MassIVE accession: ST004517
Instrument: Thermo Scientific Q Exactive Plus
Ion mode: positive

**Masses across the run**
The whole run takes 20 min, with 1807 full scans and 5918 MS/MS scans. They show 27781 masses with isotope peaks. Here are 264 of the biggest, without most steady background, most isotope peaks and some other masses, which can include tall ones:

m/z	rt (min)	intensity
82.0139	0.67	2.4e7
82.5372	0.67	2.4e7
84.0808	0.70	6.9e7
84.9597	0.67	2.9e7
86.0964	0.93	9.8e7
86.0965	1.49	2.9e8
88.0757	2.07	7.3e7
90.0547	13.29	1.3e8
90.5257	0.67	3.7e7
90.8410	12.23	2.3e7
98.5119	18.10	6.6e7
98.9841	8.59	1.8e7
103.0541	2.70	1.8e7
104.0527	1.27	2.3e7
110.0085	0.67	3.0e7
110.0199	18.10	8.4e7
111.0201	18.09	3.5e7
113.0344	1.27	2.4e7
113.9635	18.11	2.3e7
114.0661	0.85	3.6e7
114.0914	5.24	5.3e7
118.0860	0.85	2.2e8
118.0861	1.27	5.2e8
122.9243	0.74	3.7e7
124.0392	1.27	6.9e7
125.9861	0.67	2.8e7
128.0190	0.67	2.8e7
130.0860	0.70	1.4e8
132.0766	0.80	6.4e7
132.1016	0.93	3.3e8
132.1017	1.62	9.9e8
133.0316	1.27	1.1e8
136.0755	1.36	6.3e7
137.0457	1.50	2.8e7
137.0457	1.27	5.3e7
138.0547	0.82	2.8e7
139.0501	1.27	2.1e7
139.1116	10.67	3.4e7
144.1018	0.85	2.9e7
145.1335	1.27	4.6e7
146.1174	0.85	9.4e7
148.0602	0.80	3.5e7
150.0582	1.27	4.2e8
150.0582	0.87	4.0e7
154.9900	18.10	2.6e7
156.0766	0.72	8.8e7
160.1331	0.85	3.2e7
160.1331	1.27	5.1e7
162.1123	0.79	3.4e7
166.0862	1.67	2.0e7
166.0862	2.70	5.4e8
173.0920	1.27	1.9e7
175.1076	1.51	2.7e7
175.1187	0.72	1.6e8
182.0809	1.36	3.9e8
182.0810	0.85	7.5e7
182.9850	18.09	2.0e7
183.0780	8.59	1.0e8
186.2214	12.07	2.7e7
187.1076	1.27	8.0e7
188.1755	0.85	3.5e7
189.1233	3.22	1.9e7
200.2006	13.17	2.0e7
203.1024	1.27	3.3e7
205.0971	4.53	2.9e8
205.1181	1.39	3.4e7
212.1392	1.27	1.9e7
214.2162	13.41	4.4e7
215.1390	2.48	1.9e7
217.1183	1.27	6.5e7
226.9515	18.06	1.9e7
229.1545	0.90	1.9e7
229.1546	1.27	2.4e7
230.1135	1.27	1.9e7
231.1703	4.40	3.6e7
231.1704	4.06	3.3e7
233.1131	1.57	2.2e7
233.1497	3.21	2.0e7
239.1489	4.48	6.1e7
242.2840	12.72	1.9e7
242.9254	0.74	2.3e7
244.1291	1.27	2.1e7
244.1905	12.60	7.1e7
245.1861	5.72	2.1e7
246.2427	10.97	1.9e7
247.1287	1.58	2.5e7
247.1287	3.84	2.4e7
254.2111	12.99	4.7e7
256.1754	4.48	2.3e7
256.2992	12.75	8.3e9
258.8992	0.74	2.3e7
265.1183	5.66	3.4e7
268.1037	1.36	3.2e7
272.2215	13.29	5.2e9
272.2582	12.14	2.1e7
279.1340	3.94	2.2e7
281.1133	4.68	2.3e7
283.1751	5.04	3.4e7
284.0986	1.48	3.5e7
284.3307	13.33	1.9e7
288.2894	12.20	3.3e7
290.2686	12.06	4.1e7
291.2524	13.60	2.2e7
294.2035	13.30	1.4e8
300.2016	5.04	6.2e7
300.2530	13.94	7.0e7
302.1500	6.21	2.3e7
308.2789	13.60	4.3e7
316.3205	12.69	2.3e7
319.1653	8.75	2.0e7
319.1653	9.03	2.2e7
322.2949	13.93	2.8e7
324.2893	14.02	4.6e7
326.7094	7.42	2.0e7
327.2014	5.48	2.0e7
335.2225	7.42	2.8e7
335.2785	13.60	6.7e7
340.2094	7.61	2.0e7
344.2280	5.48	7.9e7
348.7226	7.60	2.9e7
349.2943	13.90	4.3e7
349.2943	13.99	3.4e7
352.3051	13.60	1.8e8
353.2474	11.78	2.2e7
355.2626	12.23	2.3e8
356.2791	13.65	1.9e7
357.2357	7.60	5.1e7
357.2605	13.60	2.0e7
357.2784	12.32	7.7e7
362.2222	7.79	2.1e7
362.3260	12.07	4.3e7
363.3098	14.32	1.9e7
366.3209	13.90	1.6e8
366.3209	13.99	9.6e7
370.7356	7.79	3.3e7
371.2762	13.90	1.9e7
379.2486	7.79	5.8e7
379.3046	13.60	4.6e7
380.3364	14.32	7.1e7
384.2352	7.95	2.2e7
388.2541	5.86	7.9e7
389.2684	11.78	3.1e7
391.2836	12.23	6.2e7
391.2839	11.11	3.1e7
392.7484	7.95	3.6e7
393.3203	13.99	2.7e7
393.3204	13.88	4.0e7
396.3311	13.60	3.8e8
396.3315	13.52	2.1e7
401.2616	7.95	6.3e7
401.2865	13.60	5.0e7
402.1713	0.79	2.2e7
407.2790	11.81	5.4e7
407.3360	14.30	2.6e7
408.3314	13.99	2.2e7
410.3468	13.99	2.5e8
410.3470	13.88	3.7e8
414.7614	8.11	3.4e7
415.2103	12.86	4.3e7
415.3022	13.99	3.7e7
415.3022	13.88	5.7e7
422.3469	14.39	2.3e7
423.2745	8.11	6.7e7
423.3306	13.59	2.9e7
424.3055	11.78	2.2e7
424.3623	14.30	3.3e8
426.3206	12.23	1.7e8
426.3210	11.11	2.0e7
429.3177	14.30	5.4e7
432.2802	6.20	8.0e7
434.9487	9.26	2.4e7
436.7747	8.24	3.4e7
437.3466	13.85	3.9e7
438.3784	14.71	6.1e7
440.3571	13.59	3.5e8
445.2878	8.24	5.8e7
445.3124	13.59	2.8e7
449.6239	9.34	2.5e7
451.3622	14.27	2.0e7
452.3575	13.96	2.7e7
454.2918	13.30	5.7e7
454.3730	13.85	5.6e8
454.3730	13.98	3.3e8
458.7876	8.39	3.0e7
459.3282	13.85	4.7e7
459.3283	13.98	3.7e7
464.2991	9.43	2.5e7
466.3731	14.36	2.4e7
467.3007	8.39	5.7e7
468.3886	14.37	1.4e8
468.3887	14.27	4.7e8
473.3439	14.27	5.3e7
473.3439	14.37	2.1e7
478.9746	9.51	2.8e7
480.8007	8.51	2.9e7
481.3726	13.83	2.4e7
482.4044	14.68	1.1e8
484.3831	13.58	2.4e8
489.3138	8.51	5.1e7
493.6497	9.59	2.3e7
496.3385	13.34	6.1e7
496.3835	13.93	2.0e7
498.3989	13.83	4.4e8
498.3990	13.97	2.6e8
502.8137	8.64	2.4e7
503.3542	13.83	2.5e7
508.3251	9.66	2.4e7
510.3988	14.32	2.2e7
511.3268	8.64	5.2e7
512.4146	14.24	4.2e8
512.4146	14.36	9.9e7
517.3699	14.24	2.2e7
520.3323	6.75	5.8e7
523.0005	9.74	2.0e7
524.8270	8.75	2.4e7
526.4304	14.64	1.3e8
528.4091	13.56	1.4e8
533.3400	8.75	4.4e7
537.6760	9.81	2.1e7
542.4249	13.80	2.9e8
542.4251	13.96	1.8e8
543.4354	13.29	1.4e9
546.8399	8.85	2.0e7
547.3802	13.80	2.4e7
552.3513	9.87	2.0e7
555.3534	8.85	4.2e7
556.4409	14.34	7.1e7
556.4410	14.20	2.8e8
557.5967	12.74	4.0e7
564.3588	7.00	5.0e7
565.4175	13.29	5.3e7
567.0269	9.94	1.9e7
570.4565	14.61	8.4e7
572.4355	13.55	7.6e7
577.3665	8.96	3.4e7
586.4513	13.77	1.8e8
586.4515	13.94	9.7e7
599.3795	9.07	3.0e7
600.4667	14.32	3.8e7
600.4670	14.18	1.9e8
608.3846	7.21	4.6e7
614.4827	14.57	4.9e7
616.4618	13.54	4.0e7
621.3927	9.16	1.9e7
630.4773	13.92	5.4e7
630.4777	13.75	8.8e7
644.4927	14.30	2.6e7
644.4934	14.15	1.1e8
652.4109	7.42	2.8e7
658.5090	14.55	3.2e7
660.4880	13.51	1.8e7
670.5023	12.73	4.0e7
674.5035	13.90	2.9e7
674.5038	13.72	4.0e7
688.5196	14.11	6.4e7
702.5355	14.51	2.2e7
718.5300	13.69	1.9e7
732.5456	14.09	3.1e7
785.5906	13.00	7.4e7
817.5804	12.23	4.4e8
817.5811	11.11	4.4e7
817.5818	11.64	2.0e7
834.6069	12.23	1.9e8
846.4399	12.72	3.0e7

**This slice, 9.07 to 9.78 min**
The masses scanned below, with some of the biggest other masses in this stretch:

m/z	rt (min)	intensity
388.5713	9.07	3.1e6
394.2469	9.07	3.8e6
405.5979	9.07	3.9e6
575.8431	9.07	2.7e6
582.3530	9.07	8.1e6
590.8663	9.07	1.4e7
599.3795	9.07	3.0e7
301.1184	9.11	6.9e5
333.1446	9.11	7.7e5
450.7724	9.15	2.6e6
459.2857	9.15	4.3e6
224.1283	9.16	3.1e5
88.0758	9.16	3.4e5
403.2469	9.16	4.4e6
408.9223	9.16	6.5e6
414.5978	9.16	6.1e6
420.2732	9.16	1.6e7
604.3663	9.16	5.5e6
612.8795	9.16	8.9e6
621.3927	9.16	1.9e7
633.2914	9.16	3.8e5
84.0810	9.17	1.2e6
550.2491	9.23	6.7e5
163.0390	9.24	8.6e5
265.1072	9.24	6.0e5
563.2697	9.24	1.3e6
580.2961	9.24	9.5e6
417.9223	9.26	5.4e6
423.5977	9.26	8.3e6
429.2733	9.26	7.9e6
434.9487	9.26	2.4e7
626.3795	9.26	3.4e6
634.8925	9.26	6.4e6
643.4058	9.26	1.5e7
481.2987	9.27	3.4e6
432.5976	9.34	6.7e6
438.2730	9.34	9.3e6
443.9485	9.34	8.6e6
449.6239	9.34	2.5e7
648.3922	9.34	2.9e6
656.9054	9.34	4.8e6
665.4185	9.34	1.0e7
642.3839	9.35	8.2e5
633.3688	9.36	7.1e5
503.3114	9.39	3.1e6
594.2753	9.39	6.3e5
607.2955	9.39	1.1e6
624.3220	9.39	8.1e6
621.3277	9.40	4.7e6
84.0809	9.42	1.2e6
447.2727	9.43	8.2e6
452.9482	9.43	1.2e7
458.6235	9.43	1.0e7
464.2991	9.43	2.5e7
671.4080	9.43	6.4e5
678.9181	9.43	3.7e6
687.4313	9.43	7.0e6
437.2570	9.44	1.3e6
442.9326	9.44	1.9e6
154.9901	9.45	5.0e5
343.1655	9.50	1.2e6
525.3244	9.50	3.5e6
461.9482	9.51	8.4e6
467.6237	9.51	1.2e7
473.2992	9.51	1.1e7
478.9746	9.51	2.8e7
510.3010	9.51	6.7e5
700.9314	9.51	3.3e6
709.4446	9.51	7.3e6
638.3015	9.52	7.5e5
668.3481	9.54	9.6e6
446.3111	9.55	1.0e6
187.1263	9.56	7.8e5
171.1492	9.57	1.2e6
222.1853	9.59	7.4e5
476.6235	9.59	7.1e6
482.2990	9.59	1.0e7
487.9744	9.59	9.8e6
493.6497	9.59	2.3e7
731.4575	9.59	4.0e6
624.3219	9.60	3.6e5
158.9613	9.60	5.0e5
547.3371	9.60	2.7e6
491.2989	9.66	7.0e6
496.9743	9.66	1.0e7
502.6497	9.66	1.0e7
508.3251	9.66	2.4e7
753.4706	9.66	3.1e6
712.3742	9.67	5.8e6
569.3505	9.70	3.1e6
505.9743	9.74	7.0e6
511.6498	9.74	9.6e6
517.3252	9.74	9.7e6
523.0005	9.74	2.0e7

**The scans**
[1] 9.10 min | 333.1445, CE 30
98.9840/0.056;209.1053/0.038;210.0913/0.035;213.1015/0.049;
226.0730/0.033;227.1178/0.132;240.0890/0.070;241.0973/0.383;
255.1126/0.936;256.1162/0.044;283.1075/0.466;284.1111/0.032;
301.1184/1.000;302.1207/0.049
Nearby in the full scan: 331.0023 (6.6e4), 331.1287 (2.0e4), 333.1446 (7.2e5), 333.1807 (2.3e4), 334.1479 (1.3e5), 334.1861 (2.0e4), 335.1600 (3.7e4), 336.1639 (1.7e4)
Ion C17H21N2O5+, likely [M+H]+ of C17H20N2O5; structure open.
Peak formulas, by exact mass: m/z 213.1015 C13H13N2O+ loss of C4H8O4; m/z 227.1178 C14H15N2O+ loss of C3H6O4; m/z 241.0973 C14H13N2O2+ loss of C3H8O3; m/z 255.1126 C15H15N2O2+ loss of C2H6O3; m/z 283.1075 C16H15N2O3+; m/z 301.1184 C16H17N2O4+ loss of CH4O

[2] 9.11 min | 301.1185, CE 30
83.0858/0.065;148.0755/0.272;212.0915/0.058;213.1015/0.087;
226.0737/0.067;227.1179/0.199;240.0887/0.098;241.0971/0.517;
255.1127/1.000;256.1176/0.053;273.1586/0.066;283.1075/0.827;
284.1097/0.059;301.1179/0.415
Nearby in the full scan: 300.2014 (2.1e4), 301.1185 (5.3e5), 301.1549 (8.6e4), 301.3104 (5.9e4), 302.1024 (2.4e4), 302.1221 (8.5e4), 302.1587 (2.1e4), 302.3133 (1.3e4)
Elutes with scan 1, whose fragments include this mass, so it may be a piece formed before the scan. From this scan alone: Composition C16H17N2O4+; not identified further.
Peak formulas, by exact mass: m/z 83.0858 C6H11+; m/z 148.0755 C9H10NO+ loss of C7H7NO3; m/z 212.0915 C10H14NO4+ loss of C6H3N; m/z 213.1015 C13H13N2O+ loss of C3H4O3; m/z 227.1179 C14H15N2O+ loss of C2H2O3; m/z 241.0971 C14H13N2O2+ loss of C2H4O2; m/z 255.1127 C15H15N2O2+ loss of CH2O2; m/z 283.1075 C16H15N2O3+ loss of H2O; m/z 301.1179 precursor

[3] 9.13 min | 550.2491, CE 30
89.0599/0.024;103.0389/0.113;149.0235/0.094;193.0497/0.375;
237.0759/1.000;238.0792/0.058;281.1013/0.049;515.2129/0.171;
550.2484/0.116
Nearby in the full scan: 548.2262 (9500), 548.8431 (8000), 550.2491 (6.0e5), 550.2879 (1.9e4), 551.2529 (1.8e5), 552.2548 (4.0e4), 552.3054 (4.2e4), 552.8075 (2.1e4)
Ion C24H40NO13+, likely [M+NH4]+ of C24H36O13; structure open. Likely class: Benzene and substituted derivatives.
Peak formulas, by exact mass: m/z 103.0389 C4H7O3+; m/z 149.0235 C8H5O3+; m/z 193.0497 C10H9O4+; m/z 237.0759 C12H13O5+; m/z 281.1013 C14H17O6+; m/z 515.2129 C24H35O12+ loss of H2O + NH3; m/z 550.2484 precursor

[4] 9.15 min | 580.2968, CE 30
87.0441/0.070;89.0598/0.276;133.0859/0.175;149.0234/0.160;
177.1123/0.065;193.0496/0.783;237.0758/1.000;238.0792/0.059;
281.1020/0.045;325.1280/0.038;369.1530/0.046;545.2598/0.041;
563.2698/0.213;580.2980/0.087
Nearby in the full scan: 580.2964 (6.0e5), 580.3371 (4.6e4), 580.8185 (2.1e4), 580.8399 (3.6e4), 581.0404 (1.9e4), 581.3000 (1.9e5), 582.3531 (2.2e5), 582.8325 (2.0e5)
Ion C26H46NO13+, likely [M+NH4]+ of C26H42O13; structure open. Likely class: Benzene and substituted derivatives.
Peak formulas, by exact mass: m/z 87.0441 C4H7O2+; m/z 89.0598 C4H9O2+; m/z 133.0859 C6H13O3+; m/z 149.0234 C8H5O3+; m/z 177.1123 C8H17O4+; m/z 193.0496 C10H9O4+; m/z 237.0758 C12H13O5+; m/z 281.1020 C14H17O6+; m/z 545.2598 C26H41O12+ loss of H2O + NH3; m/z 563.2698 C26H43O13+ loss of NH3; m/z 580.2980 precursor

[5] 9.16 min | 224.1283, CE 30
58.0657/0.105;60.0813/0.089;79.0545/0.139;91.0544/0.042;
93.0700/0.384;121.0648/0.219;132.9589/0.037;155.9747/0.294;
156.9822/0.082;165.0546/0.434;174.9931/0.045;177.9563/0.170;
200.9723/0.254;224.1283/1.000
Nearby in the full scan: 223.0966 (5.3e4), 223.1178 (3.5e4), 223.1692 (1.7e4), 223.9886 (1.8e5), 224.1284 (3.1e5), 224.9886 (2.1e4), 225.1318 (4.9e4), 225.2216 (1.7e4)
Best ion formula, uncertain: C12H18NO3+.
Peak formulas, by exact mass: m/z 58.0657 C3H8N+ loss of C9H10O3; m/z 60.0813 C3H10N+ loss of C9H8O3; m/z 79.0545 C6H7+ loss of C6H11NO3; m/z 91.0544 C7H7+ loss of C5H11NO3; m/z 93.0700 C7H9+ loss of C5H9NO3; m/z 121.0648 C8H9O+ loss of C4H9NO2; m/z 165.0546 C9H9O3+ loss of C3H9N; m/z 224.1283 precursor

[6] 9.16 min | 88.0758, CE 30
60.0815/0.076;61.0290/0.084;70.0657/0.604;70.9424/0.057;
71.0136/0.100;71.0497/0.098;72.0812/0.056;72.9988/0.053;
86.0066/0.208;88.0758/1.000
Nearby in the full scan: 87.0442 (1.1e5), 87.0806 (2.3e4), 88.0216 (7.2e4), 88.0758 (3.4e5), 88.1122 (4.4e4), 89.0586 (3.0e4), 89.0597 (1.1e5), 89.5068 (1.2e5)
Ion C4H10NO+, likely [M+H]+ of C4H9NO; structure open.
Peak formulas, by exact mass: m/z 60.0815 C3H10N+ loss of CO; m/z 70.0657 C4H8N+ loss of H2O; m/z 71.0497 C4H7O+ loss of NH3; m/z 88.0758 precursor

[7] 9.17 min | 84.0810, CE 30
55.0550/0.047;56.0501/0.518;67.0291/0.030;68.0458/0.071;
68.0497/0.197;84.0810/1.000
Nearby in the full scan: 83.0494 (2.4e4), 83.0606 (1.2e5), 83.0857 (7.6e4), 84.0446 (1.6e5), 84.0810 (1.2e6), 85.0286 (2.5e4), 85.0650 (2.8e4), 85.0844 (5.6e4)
Composition C5H10N+; not identified further. Possibly formed in the source.
Peak formulas, by exact mass: m/z 55.0550 C4H7+ loss of CH3N; m/z 56.0501 C3H6N+ loss of C2H4; m/z 68.0497 C4H6N+ loss of CH4; m/z 84.0810 precursor

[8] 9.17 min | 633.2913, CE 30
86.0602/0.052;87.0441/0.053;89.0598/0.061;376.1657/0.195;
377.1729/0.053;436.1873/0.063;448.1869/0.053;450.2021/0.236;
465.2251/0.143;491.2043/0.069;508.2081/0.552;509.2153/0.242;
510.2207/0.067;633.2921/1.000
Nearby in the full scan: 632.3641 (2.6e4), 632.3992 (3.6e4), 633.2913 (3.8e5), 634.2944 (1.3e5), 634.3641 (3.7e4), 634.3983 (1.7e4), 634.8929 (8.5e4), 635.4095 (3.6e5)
Small ions: 89.0598 C4H9O2+, 87.0441 C4H7O2+, 86.0602 C4H8NO+.

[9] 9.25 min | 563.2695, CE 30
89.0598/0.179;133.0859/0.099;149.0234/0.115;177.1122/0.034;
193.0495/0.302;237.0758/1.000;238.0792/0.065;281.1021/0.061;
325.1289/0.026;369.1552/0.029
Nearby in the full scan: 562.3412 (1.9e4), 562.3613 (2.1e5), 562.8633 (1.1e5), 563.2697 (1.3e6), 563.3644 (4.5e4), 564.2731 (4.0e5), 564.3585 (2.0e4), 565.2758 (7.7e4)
Appears at about the same time as scan 4, and together they fit one molecule, C26H42O13, as [M+NH4]+ there and [M+H]+ here. The ion is then C26H43O13+.
Peak formulas, by exact mass: m/z 89.0598 C4H9O2+; m/z 133.0859 C6H13O3+; m/z 149.0234 C8H5O3+; m/z 193.0495 C10H9O4+; m/z 237.0758 C12H13O5+; m/z 281.1021 C14H17O6+
Structure candidates for C26H42O13 [M+H]+, most likely first: O=C(OCCOCCOCCOCCO)c1ccc(C(=O)OCCOCCOCCOCCOCCO)cc1 (in silico), p=0.09; O=C(OCCOCCOCCOCCO)c1ccccc1C(=O)OCCOCCOCCOCCOCCO (in silico), p=0.05; none of these, p=0.86

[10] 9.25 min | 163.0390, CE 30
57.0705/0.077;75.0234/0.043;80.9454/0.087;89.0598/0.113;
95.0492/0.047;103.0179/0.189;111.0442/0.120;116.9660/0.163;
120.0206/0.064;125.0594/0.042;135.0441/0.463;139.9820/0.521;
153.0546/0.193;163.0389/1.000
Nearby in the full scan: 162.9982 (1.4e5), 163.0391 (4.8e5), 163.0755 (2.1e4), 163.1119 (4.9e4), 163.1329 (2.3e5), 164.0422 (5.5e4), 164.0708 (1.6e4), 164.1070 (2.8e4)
Composition C9H7O3+; not identified further. The spectrum may be mixed.

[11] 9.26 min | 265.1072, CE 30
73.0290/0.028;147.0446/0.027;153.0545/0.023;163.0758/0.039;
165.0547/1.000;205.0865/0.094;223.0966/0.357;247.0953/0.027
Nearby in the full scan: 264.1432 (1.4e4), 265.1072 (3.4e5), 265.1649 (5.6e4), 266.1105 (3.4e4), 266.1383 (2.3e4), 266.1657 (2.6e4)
Composition C14H17O5+; not identified further.
Peak formulas, by exact mass: m/z 165.0547 C9H9O3+ loss of C5H8O2; m/z 205.0865 C12H13O3+ loss of C2H4O2; m/z 223.0966 C12H15O4+ loss of C2H2O

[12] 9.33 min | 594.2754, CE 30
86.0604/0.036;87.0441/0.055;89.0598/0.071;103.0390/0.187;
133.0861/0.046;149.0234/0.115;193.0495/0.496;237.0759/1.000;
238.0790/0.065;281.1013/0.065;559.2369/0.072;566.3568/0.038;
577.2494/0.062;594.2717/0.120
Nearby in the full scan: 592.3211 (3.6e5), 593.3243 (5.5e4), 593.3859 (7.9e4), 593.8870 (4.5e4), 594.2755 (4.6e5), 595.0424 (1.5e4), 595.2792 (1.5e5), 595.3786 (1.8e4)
Ion C26H44NO14+, likely [M+NH4]+ of C26H40O14; structure open. Likely class: Benzene and substituted derivatives.
Peak formulas, by exact mass: m/z 87.0441 C4H7O2+; m/z 89.0598 C4H9O2+; m/z 103.0390 C4H7O3+; m/z 133.0861 C6H13O3+; m/z 149.0234 C8H5O3+; m/z 193.0495 C10H9O4+; m/z 237.0759 C12H13O5+; m/z 281.1013 C14H17O6+; m/z 559.2369 C26H39O13+ loss of H2O + NH3; m/z 577.2494 C26H41O14+ loss of NH3; m/z 594.2717 precursor

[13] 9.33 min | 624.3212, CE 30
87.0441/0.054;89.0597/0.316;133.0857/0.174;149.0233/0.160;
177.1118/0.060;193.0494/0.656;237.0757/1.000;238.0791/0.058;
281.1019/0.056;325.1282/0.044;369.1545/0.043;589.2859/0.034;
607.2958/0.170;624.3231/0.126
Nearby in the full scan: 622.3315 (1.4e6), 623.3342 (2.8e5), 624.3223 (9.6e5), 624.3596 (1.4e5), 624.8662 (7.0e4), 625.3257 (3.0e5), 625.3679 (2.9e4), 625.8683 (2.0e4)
Tentatively O=C(OCCOCCOCCOCCOCCO)c1ccc(C(=O)OCCOCCOCCOCCOCCO)cc1 or a related isomer (C28H46O14, [M+NH4]+).
Peak formulas, by exact mass: m/z 87.0441 C4H7O2+; m/z 89.0597 C4H9O2+; m/z 133.0857 C6H13O3+; m/z 149.0233 C8H5O3+; m/z 177.1118 C8H17O4+; m/z 193.0494 C10H9O4+; m/z 237.0757 C12H13O5+; m/z 281.1019 C14H17O6+; m/z 325.1282 C16H21O7+; m/z 607.2958 C28H47O14+ loss of NH3; m/z 624.3231 precursor
Structure candidates for C28H46O14 [M+NH4]+, most likely first: O=C(OCCOCCOCCOCCOCCO)c1ccc(C(=O)OCCOCCOCCOCCOCCO)cc1, p=0.33; O=C(OCCOCCOCCOCCOCCO)c1ccccc1C(=O)OCCOCCOCCOCCOCCO (in silico), p=0.04; none of these, p=0.63

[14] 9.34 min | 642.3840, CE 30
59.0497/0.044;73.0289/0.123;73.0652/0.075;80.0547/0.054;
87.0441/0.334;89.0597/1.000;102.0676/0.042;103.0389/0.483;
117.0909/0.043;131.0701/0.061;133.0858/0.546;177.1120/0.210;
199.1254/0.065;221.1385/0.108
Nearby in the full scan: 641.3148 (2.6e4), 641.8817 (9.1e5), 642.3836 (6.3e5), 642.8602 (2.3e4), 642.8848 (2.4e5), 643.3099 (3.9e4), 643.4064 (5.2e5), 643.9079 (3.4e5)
Best ion formula, uncertain: C33H56NO11+. This spectrum alone may not be enough to confirm it. The spectrum may be mixed.
Peak formulas, by exact mass: m/z 59.0497 C3H7O+; m/z 73.0289 C3H5O2+; m/z 73.0652 C4H9O+; m/z 87.0441 C4H7O2+; m/z 89.0597 C4H9O2+; m/z 103.0389 C4H7O3+; m/z 117.0909 C6H13O2+; m/z 131.0701 C6H11O3+; m/z 133.0858 C6H13O3+; m/z 177.1120 C8H17O4+; m/z 221.1385 C10H21O5+

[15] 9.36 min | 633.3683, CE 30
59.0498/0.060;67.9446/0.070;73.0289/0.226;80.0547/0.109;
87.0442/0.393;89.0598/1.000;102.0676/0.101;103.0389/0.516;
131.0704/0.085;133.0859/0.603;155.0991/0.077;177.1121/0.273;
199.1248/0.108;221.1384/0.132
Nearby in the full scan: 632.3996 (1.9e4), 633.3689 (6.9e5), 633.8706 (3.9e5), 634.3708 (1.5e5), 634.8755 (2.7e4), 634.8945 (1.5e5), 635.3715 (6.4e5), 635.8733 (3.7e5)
Ion C28H57O15+, likely [M+H]+ of C28H56O15; structure open.
Peak formulas, by exact mass: m/z 59.0498 C3H7O+; m/z 73.0289 C3H5O2+; m/z 87.0442 C4H7O2+; m/z 89.0598 C4H9O2+; m/z 103.0389 C4H7O3+; m/z 131.0704 C6H11O3+; m/z 133.0859 C6H13O3+; m/z 177.1121 C8H17O4+; m/z 221.1384 C10H21O5+
Structure candidates for C28H56O15 [M+H]+, most likely first: COC(=O)CCOCCOCCOCCOCCOCCOCCOCCOCCOCCOCCOCCOCCO, p=0.20; none of these, p=0.80

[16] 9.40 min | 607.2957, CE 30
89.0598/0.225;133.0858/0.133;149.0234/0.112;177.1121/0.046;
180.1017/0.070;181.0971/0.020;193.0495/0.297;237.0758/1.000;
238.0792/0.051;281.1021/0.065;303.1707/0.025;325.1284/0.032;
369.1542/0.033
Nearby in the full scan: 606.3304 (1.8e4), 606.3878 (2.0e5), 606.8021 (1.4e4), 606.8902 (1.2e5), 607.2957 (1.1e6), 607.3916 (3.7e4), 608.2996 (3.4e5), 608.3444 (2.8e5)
Comes out with scan 13, and the two masses fit one molecule, C28H46O14, as [M+NH4]+ there and [M+H]+ here. That would make the ion C28H47O14+.
Peak formulas, by exact mass: m/z 89.0598 C4H9O2+; m/z 133.0858 C6H13O3+; m/z 149.0234 C8H5O3+; m/z 177.1121 C8H17O4+; m/z 193.0495 C10H9O4+; m/z 237.0758 C12H13O5+; m/z 281.1021 C14H17O6+

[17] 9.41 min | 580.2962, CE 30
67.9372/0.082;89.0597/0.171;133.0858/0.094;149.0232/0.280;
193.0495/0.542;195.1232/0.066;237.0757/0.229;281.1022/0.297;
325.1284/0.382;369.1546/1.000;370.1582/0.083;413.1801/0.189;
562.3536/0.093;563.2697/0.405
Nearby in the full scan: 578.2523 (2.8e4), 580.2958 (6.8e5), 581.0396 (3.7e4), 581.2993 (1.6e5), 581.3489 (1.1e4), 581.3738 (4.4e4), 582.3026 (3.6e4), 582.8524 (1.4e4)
Ion C26H46NO13+, likely [M+NH4]+ of C26H42O13; structure open. Likely class: Benzene and substituted derivatives.
Peak formulas, by exact mass: m/z 89.0597 C4H9O2+; m/z 133.0858 C6H13O3+; m/z 149.0232 C8H5O3+; m/z 193.0495 C10H9O4+; m/z 195.1232 C8H19O5+; m/z 237.0757 C12H13O5+; m/z 281.1022 C14H17O6+; m/z 563.2697 C26H43O13+ loss of NH3
Structure candidates for C26H42O13 [M+NH4]+, most likely first: O=C(OCCOCCOCCOCCO)c1ccc(C(=O)OCCOCCOCCOCCOCCO)cc1 (in silico), p=0.15; O=C(OCCOCCOCCOCCO)c1cccc(C(=O)OCCOCCOCCOCCOCCO)c1 (in silico), p=0.03; none of these, p=0.82

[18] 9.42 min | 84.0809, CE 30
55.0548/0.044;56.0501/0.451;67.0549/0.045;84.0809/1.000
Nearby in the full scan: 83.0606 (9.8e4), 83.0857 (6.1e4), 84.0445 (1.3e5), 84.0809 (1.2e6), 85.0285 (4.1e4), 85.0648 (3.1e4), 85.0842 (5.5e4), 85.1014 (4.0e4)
Composition C5H10N+; not identified further.
Peak formulas, by exact mass: m/z 55.0548 C4H7+ loss of CH3N; m/z 56.0501 C3H6N+ loss of C2H4; m/z 67.0549 C5H7+ loss of NH3; m/z 84.0809 precursor
Structure candidates, most likely first: Prolinol, OCC1CCCN1 as [M+H-H2O]+, p=0.21; piperidin-3-ol, OC1CCCNC1 as [M+H-H2O]+, p=0.10; Tetrahydropyridine, C1=CNCCC1 as [M+H]+, p=0.05; none of these, p=0.64

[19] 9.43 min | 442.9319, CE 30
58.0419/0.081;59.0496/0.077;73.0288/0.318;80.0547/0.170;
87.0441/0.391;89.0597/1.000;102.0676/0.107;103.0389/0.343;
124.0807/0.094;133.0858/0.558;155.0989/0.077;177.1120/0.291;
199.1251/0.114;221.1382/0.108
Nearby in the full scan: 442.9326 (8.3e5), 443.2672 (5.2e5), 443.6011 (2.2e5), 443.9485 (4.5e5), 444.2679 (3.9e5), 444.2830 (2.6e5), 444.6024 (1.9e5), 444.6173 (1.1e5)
Small ions: 133.0858 C6H13O3+, 103.0389 C4H7O3+, 89.0597 C4H9O2+, 87.0441 C4H7O2+, 73.0288 C3H5O2+, 59.0496 C3H7O+.

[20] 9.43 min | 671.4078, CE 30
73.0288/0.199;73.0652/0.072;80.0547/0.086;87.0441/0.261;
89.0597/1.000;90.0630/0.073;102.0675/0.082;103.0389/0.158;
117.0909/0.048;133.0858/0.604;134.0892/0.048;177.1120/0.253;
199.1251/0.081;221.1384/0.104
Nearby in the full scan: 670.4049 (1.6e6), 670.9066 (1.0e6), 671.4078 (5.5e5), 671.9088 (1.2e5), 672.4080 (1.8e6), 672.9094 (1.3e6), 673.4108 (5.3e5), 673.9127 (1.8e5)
Small ions: 133.0858 C6H13O3+, 103.0389 C4H7O3+, 89.0597 C4H9O2+, 87.0441 C4H7O2+, 73.0652 C4H9O+, 73.0288 C3H5O2+. The spectrum may be mixed.

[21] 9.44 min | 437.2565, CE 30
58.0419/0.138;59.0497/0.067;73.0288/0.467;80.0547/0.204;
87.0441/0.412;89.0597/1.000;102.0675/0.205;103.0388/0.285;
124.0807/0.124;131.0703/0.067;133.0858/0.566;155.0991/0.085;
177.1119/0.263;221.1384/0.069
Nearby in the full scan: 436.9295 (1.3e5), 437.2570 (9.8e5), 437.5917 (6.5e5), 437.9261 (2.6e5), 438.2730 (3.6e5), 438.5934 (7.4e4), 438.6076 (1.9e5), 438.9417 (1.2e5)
Small ions: 133.0858 C6H13O3+, 131.0703 C6H11O3+, 103.0388 C4H7O3+, 89.0597 C4H9O2+, 87.0441 C4H7O2+, 73.0288 C3H5O2+, 59.0497 C3H7O+. The spectrum may be mixed.

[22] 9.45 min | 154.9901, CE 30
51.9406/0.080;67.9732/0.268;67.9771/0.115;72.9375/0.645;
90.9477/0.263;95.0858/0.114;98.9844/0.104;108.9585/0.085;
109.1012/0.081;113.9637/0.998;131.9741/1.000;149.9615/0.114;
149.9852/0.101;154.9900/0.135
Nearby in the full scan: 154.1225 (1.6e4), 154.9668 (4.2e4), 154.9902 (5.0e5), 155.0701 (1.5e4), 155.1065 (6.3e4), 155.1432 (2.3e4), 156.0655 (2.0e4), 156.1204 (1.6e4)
Reads as inorganic or metal-containing ion.

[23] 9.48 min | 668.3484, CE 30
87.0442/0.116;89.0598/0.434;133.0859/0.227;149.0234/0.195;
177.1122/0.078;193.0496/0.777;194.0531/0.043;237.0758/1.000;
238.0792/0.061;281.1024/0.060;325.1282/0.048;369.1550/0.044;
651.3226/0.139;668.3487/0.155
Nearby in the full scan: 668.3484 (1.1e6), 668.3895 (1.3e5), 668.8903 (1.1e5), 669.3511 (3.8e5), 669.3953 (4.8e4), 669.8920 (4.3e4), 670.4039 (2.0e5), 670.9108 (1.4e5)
Ion C30H54NO15+, likely [M+NH4]+ of C30H50O15; structure open.
Peak formulas, by exact mass: m/z 87.0442 C4H7O2+; m/z 89.0598 C4H9O2+; m/z 133.0859 C6H13O3+; m/z 149.0234 C8H5O3+; m/z 177.1122 C8H17O4+; m/z 193.0496 C10H9O4+; m/z 237.0758 C12H13O5+; m/z 281.1024 C14H17O6+; m/z 325.1282 C16H21O7+; m/z 651.3226 C30H51O15+ loss of NH3; m/z 668.3487 precursor

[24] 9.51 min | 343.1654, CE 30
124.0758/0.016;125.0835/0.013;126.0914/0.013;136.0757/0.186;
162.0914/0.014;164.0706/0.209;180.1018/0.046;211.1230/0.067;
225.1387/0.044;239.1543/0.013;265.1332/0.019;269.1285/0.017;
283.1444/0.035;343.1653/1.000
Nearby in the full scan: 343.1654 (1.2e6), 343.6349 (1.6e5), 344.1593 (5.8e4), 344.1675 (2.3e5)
Composition C19H23N2O4+; not identified further. Possibly formed in the source.
Peak formulas, by exact mass: m/z 124.0758 C7H10NO+; m/z 126.0914 C7H12NO+; m/z 136.0757 C8H10NO+; m/z 162.0914 C10H12NO+ loss of C9H11NO3; m/z 164.0706 C9H10NO2+ loss of C10H13NO2; m/z 180.1018 C10H14NO2+ loss of C9H9NO2; m/z 211.1230 C14H15N2+ loss of C5H8O4; m/z 225.1387 C15H17N2+ loss of C4H6O4; m/z 239.1543 C16H19N2+ loss of C3H4O4; m/z 265.1332 C17H17N2O+ loss of C2H6O3; m/z 269.1285 C16H17N2O2+ loss of C3H6O2; m/z 283.1444 C17H19N2O2+ loss of C2H4O2; m/z 343.1653 precursor

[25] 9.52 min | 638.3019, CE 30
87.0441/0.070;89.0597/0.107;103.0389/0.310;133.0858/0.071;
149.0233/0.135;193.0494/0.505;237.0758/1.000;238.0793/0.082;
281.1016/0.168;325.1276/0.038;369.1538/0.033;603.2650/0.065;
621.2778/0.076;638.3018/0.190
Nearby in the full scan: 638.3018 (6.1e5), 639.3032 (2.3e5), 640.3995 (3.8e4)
Ion C28H48NO15+, likely [M+NH4]+ of C28H44O15; structure open. Likely class: Benzene and substituted derivatives.
Peak formulas, by exact mass: m/z 87.0441 C4H7O2+; m/z 89.0597 C4H9O2+; m/z 103.0389 C4H7O3+; m/z 133.0858 C6H13O3+; m/z 149.0233 C8H5O3+; m/z 193.0494 C10H9O4+; m/z 237.0758 C12H13O5+; m/z 281.1016 C14H17O6+; m/z 603.2650 C28H43O14+ loss of H2O + NH3; m/z 621.2778 C28H45O15+ loss of NH3; m/z 638.3018 precursor

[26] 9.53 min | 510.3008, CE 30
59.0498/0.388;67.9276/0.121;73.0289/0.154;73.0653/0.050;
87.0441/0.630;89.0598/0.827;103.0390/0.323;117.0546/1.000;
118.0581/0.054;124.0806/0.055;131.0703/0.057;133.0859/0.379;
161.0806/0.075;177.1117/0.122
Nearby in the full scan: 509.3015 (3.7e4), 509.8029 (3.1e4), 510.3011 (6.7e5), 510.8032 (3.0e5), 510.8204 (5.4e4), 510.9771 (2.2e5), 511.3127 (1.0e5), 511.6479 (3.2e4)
Small ions: 133.0859 C6H13O3+, 131.0703 C6H11O3+, 117.0546 C5H9O3+, 103.0390 C4H7O3+, 89.0598 C4H9O2+, 87.0441 C4H7O2+, 73.0653 C4H9O+, 73.0289 C3H5O2+, 59.0498 C3H7O+.

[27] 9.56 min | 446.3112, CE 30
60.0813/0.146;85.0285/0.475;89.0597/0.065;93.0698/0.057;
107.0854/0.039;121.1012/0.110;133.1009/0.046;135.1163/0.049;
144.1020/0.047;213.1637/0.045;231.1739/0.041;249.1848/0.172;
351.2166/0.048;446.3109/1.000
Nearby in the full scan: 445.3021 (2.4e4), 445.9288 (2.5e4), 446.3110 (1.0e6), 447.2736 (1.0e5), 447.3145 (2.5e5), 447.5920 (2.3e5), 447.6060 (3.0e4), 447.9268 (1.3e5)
Tentatively the lipid CAR 16:1;O3 (C23H43NO7, [M+H]+).
Peak formulas, by exact mass: m/z 60.0813 C3H10N+; m/z 85.0285 C4H5O2+; m/z 89.0597 C4H9O2+; m/z 93.0698 C7H9+; m/z 107.0854 C8H11+; m/z 121.1012 C9H13+; m/z 133.1009 C10H13+; m/z 135.1163 C10H15+; m/z 144.1020 C7H14NO2+; m/z 213.1637 C16H21+; m/z 231.1739 C16H23O+; m/z 351.2166 C20H31O5+; m/z 446.3109 precursor

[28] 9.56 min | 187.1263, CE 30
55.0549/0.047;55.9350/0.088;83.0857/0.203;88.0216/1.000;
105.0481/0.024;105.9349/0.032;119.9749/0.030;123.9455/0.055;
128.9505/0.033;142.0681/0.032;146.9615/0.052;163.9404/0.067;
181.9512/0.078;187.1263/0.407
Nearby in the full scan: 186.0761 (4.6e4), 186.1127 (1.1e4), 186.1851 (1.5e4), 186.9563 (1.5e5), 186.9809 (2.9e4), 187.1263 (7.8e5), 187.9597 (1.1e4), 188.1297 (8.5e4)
Tentatively 3-cyclohexyl-1,1-dimethylthiourea, CN(C)C(=S)NC1CCCCC1 or a related isomer (C9H18N2S, [M+H]+).
Peak formulas, by exact mass: m/z 55.0549 C4H7+ loss of C5H12N2S; m/z 83.0857 C6H11+ loss of C3H8N2S; m/z 88.0216 C3H6NS+ loss of C6H13N; m/z 187.1263 precursor
Structure candidates for C9H18N2S [M+H]+, most likely first: 3-cyclohexyl-1,1-dimethylthiourea, CN(C)C(=S)NC1CCCCC1, p=0.47; none of these, p=0.53

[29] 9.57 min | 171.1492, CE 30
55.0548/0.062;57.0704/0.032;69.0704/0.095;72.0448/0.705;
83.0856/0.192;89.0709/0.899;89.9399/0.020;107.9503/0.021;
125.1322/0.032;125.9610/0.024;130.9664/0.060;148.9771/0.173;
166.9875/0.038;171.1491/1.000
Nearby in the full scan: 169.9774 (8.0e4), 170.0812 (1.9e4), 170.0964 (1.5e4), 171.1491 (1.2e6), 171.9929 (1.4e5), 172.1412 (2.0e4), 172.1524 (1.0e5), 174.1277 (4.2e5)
Ion C9H19N2O+, likely [M+H]+ of C9H18N2O; structure open.
Peak formulas, by exact mass: m/z 55.0548 C4H7+ loss of C5H12N2O; m/z 69.0704 C5H9+ loss of C4H10N2O; m/z 72.0448 C3H6NO+ loss of C6H13N; m/z 83.0856 C6H11+ loss of C3H8N2O; m/z 89.0709 C3H9N2O+ loss of C6H10; m/z 171.1491 precursor
Structure candidates for C9H18N2O [M+H]+, most likely first: 3-Cyclohexyl-1,1-dimethylurea, CN(C)C(=O)NC1CCCCC1, p=0.28; none of these, p=0.72

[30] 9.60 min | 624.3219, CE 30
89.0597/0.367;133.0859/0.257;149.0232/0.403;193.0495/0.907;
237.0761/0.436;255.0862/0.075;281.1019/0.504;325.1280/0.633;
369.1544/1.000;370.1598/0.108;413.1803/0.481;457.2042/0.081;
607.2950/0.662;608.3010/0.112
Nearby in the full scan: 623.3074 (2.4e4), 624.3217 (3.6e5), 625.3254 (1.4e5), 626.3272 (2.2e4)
Ion C28H50NO14+, likely [M+NH4]+ of C28H46O14; structure open. Likely class: Benzene and substituted derivatives.
Peak formulas, by exact mass: m/z 89.0597 C4H9O2+; m/z 133.0859 C6H13O3+; m/z 149.0232 C8H5O3+; m/z 193.0495 C10H9O4+; m/z 237.0761 C12H13O5+; m/z 255.0862 C12H15O6+; m/z 281.1019 C14H17O6+; m/z 325.1280 C16H21O7+; m/z 607.2950 C28H47O14+ loss of NH3

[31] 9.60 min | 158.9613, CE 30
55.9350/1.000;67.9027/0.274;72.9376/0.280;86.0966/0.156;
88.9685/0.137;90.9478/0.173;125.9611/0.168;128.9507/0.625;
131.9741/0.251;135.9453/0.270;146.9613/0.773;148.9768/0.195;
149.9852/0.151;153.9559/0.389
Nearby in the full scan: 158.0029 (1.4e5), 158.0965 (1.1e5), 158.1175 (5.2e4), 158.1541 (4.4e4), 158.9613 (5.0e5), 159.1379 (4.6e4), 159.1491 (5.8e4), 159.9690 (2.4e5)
Reads as salt cluster ion.

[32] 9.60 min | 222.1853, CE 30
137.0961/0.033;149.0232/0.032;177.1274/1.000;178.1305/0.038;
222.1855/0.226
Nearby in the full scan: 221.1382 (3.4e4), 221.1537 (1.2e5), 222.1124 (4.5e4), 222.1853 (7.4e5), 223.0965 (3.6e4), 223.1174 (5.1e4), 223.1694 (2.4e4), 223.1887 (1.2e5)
Composition C14H24NO+; not identified further.
Peak formulas, by exact mass: m/z 177.1274 C12H17O+ loss of C2H7N; m/z 222.1855 precursor

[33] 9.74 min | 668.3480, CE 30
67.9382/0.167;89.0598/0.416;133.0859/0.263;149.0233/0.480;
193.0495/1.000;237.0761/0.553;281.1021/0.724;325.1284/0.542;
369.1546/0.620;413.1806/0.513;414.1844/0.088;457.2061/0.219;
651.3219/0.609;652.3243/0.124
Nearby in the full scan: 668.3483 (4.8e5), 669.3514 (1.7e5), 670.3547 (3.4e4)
Best ion formula, uncertain: C30H54NO15+.
Peak formulas, by exact mass: m/z 89.0598 C4H9O2+; m/z 133.0859 C6H13O3+; m/z 149.0233 C8H5O3+; m/z 193.0495 C10H9O4+; m/z 237.0761 C12H13O5+; m/z 281.1021 C14H17O6+; m/z 325.1284 C16H21O7+; m/z 651.3219 C30H51O15+ loss of NH3

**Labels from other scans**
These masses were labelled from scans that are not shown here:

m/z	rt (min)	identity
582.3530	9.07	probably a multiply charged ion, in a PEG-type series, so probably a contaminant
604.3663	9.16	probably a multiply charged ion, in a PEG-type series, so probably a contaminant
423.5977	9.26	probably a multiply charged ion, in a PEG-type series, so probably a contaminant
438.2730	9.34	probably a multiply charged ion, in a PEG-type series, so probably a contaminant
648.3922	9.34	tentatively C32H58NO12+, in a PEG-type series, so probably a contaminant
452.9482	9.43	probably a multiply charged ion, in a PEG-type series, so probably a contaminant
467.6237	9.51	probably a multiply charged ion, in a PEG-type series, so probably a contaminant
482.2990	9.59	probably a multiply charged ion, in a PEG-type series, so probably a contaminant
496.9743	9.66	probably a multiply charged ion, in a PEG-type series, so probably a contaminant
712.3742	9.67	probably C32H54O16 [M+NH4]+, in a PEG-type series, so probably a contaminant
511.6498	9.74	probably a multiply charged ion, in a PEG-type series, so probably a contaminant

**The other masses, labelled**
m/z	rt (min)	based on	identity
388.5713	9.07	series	likely an ethoxylated polymer, in a series 44.026 Da apart in neutral mass
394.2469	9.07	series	likely an ethoxylated polymer, in a series 44.026 Da apart in neutral mass
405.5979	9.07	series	likely an ethoxylated polymer, in a series 44.026 Da apart in neutral mass
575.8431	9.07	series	likely an ethoxylated polymer, in a series 44.026 Da apart in neutral mass
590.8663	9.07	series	likely an ethoxylated polymer, in a series 44.026 Da apart in neutral mass
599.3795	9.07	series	likely an ethoxylated polymer, in a series 44.026 Da apart in neutral mass
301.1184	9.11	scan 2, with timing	C16H17N2O4+, probably an in-source fragment of the molecule that gives 333.1446 (C17H20N2O5)
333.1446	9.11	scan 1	probably C17H20N2O5 [M+H]+
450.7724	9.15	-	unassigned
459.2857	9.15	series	likely an ethoxylated polymer, in a series 44.026 Da apart in neutral mass
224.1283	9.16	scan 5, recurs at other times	tentatively C12H18NO3+ (perhaps background, or a peak's tail)
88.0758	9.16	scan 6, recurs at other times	probably C4H9NO [M+H]+ (perhaps background, or a peak's tail)
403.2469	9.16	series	likely an ethoxylated polymer, in a series 44.026 Da apart in neutral mass
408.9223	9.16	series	likely an ethoxylated polymer, in a series 44.026 Da apart in neutral mass
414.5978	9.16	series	likely an ethoxylated polymer, in a series 44.026 Da apart in neutral mass
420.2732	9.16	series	likely an ethoxylated polymer, in a series 44.026 Da apart in neutral mass
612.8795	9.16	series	likely an ethoxylated polymer, in a series 44.026 Da apart in neutral mass
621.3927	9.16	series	likely an ethoxylated polymer, in a series 44.026 Da apart in neutral mass
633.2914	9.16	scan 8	unassigned
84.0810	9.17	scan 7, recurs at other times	C5H10N+ (perhaps background, or a peak's tail)
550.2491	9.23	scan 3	probably C24H36O13 [M+NH4]+
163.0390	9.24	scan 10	probably C9H7O3+ (the spectrum may be mixed)
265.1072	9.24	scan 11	C14H17O5+
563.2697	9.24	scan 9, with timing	probably [M+H]+ of the molecule that gives 580.2961 (C26H42O13), in a PEG-type series, so probably a contaminant
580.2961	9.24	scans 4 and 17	probably C26H42O13 [M+NH4]+, in a PEG-type series, so probably a contaminant
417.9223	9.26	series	likely an ethoxylated polymer, in a series 44.026 Da apart in neutral mass
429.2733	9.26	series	likely an ethoxylated polymer, in a series 44.026 Da apart in neutral mass
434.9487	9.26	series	likely an ethoxylated polymer, in a series 44.026 Da apart in neutral mass
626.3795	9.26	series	likely an ethoxylated polymer, in a series 44.026 Da apart in neutral mass
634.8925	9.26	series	likely an ethoxylated polymer, in a series 44.026 Da apart in neutral mass
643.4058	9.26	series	likely an ethoxylated polymer, in a series 44.026 Da apart in neutral mass
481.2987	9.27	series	likely an ethoxylated polymer, in a series 44.026 Da apart in neutral mass
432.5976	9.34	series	likely an ethoxylated polymer, in a series 44.026 Da apart in neutral mass
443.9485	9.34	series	likely an ethoxylated polymer, in a series 44.026 Da apart in neutral mass
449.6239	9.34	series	likely an ethoxylated polymer, in a series 44.026 Da apart in neutral mass
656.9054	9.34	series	likely an ethoxylated polymer, in a series 44.026 Da apart in neutral mass
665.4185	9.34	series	likely an ethoxylated polymer, in a series 44.026 Da apart in neutral mass
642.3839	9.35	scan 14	tentatively C33H56NO11+ (the spectrum may be mixed)
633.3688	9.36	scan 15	probably C28H56O15 [M+H]+
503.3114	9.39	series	likely an ethoxylated polymer, in a series 44.026 Da apart in neutral mass
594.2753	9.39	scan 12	probably C26H40O14 [M+NH4]+
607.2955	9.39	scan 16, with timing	probably [M+H]+ of the molecule that gives 624.3220 (C28H46O14), usually a lab contaminant
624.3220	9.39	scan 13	tentatively O=C(OCCOCCOCCOCCOCCO)c1ccc(C(=O)OCCOCCOCCOCCOCCO)cc1 or an isomer, C28H46O14 [M+NH4]+, usually a lab contaminant
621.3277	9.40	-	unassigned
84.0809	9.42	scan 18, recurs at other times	C5H10N+ (perhaps background, or a peak's tail)
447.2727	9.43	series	likely an ethoxylated polymer, in a series 44.026 Da apart in neutral mass
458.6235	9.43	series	likely an ethoxylated polymer, in a series 44.026 Da apart in neutral mass
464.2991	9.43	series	likely an ethoxylated polymer, in a series 44.026 Da apart in neutral mass
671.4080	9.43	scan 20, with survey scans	probably an isotope peak of 670.4048
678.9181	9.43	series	likely an ethoxylated polymer, in a series 44.026 Da apart in neutral mass
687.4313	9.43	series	likely an ethoxylated polymer, in a series 44.026 Da apart in neutral mass
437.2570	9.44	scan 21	unassigned
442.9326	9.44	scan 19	unassigned
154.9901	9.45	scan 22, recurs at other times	probably an inorganic or metal-containing ion (perhaps background, or a peak's tail)
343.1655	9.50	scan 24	probably C19H23N2O4+
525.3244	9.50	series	likely an ethoxylated polymer, in a series 44.026 Da apart in neutral mass
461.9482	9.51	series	likely an ethoxylated polymer, in a series 44.026 Da apart in neutral mass
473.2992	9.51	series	likely an ethoxylated polymer, in a series 44.026 Da apart in neutral mass
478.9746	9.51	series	likely an ethoxylated polymer, in a series 44.026 Da apart in neutral mass
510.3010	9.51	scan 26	unassigned
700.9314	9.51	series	likely an ethoxylated polymer, in a series 44.026 Da apart in neutral mass
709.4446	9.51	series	likely an ethoxylated polymer, in a series 44.026 Da apart in neutral mass
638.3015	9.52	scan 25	probably C28H44O15 [M+NH4]+
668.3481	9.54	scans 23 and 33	probably C30H50O15 [M+NH4]+, in a PEG-type series, so probably a contaminant
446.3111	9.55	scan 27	tentatively CAR 16:1;O3, C23H43NO7 [M+H]+
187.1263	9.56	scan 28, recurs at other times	tentatively 3-cyclohexyl-1,1-dimethylthiourea or an isomer, C9H18N2S [M+H]+ (perhaps background, or a peak's tail)
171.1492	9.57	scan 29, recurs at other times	probably C9H18N2O [M+H]+ (perhaps background, or a peak's tail)
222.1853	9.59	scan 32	C14H24NO+
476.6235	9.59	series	likely an ethoxylated polymer, in a series 44.026 Da apart in neutral mass
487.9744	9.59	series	likely an ethoxylated polymer, in a series 44.026 Da apart in neutral mass
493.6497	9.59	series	likely an ethoxylated polymer, in a series 44.026 Da apart in neutral mass
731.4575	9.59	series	likely an ethoxylated polymer, in a series 44.026 Da apart in neutral mass
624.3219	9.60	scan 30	probably C28H46O14 [M+NH4]+
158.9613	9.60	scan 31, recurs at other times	probably a salt cluster ion (perhaps background, or a peak's tail)
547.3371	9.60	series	likely an ethoxylated polymer, in a series 44.026 Da apart in neutral mass
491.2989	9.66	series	likely an ethoxylated polymer, in a series 44.026 Da apart in neutral mass
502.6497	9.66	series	likely an ethoxylated polymer, in a series 44.026 Da apart in neutral mass
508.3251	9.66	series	likely an ethoxylated polymer, in a series 44.026 Da apart in neutral mass
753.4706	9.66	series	likely an ethoxylated polymer, in a series 44.026 Da apart in neutral mass
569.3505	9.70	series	likely an ethoxylated polymer, in a series 44.026 Da apart in neutral mass
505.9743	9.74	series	likely an ethoxylated polymer, in a series 44.026 Da apart in neutral mass
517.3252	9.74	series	likely an ethoxylated polymer, in a series 44.026 Da apart in neutral mass
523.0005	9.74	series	likely an ethoxylated polymer, in a series 44.026 Da apart in neutral mass

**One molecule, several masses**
- At 9.11 min, 2 masses probably come from one molecule, C17H20N2O5: 333.1446 [M+H]+ and 301.1184 fragment.
- At 9.24 min, 2 masses probably come from one molecule, C26H42O13, in a PEG-type series, so probably a contaminant: 580.2961 [M+NH4]+ and 563.2697 [M+H]+.
- At 9.39 min, 2 masses probably come from one molecule, tentatively O=C(OCCOCCOCCOCCOCCO)c1ccc(C(=O)OCCOCCOCCOCCOCCO)cc1 or an isomer (C28H46O14), usually a lab contaminant: 624.3220 [M+NH4]+ and 607.2955 [M+H]+.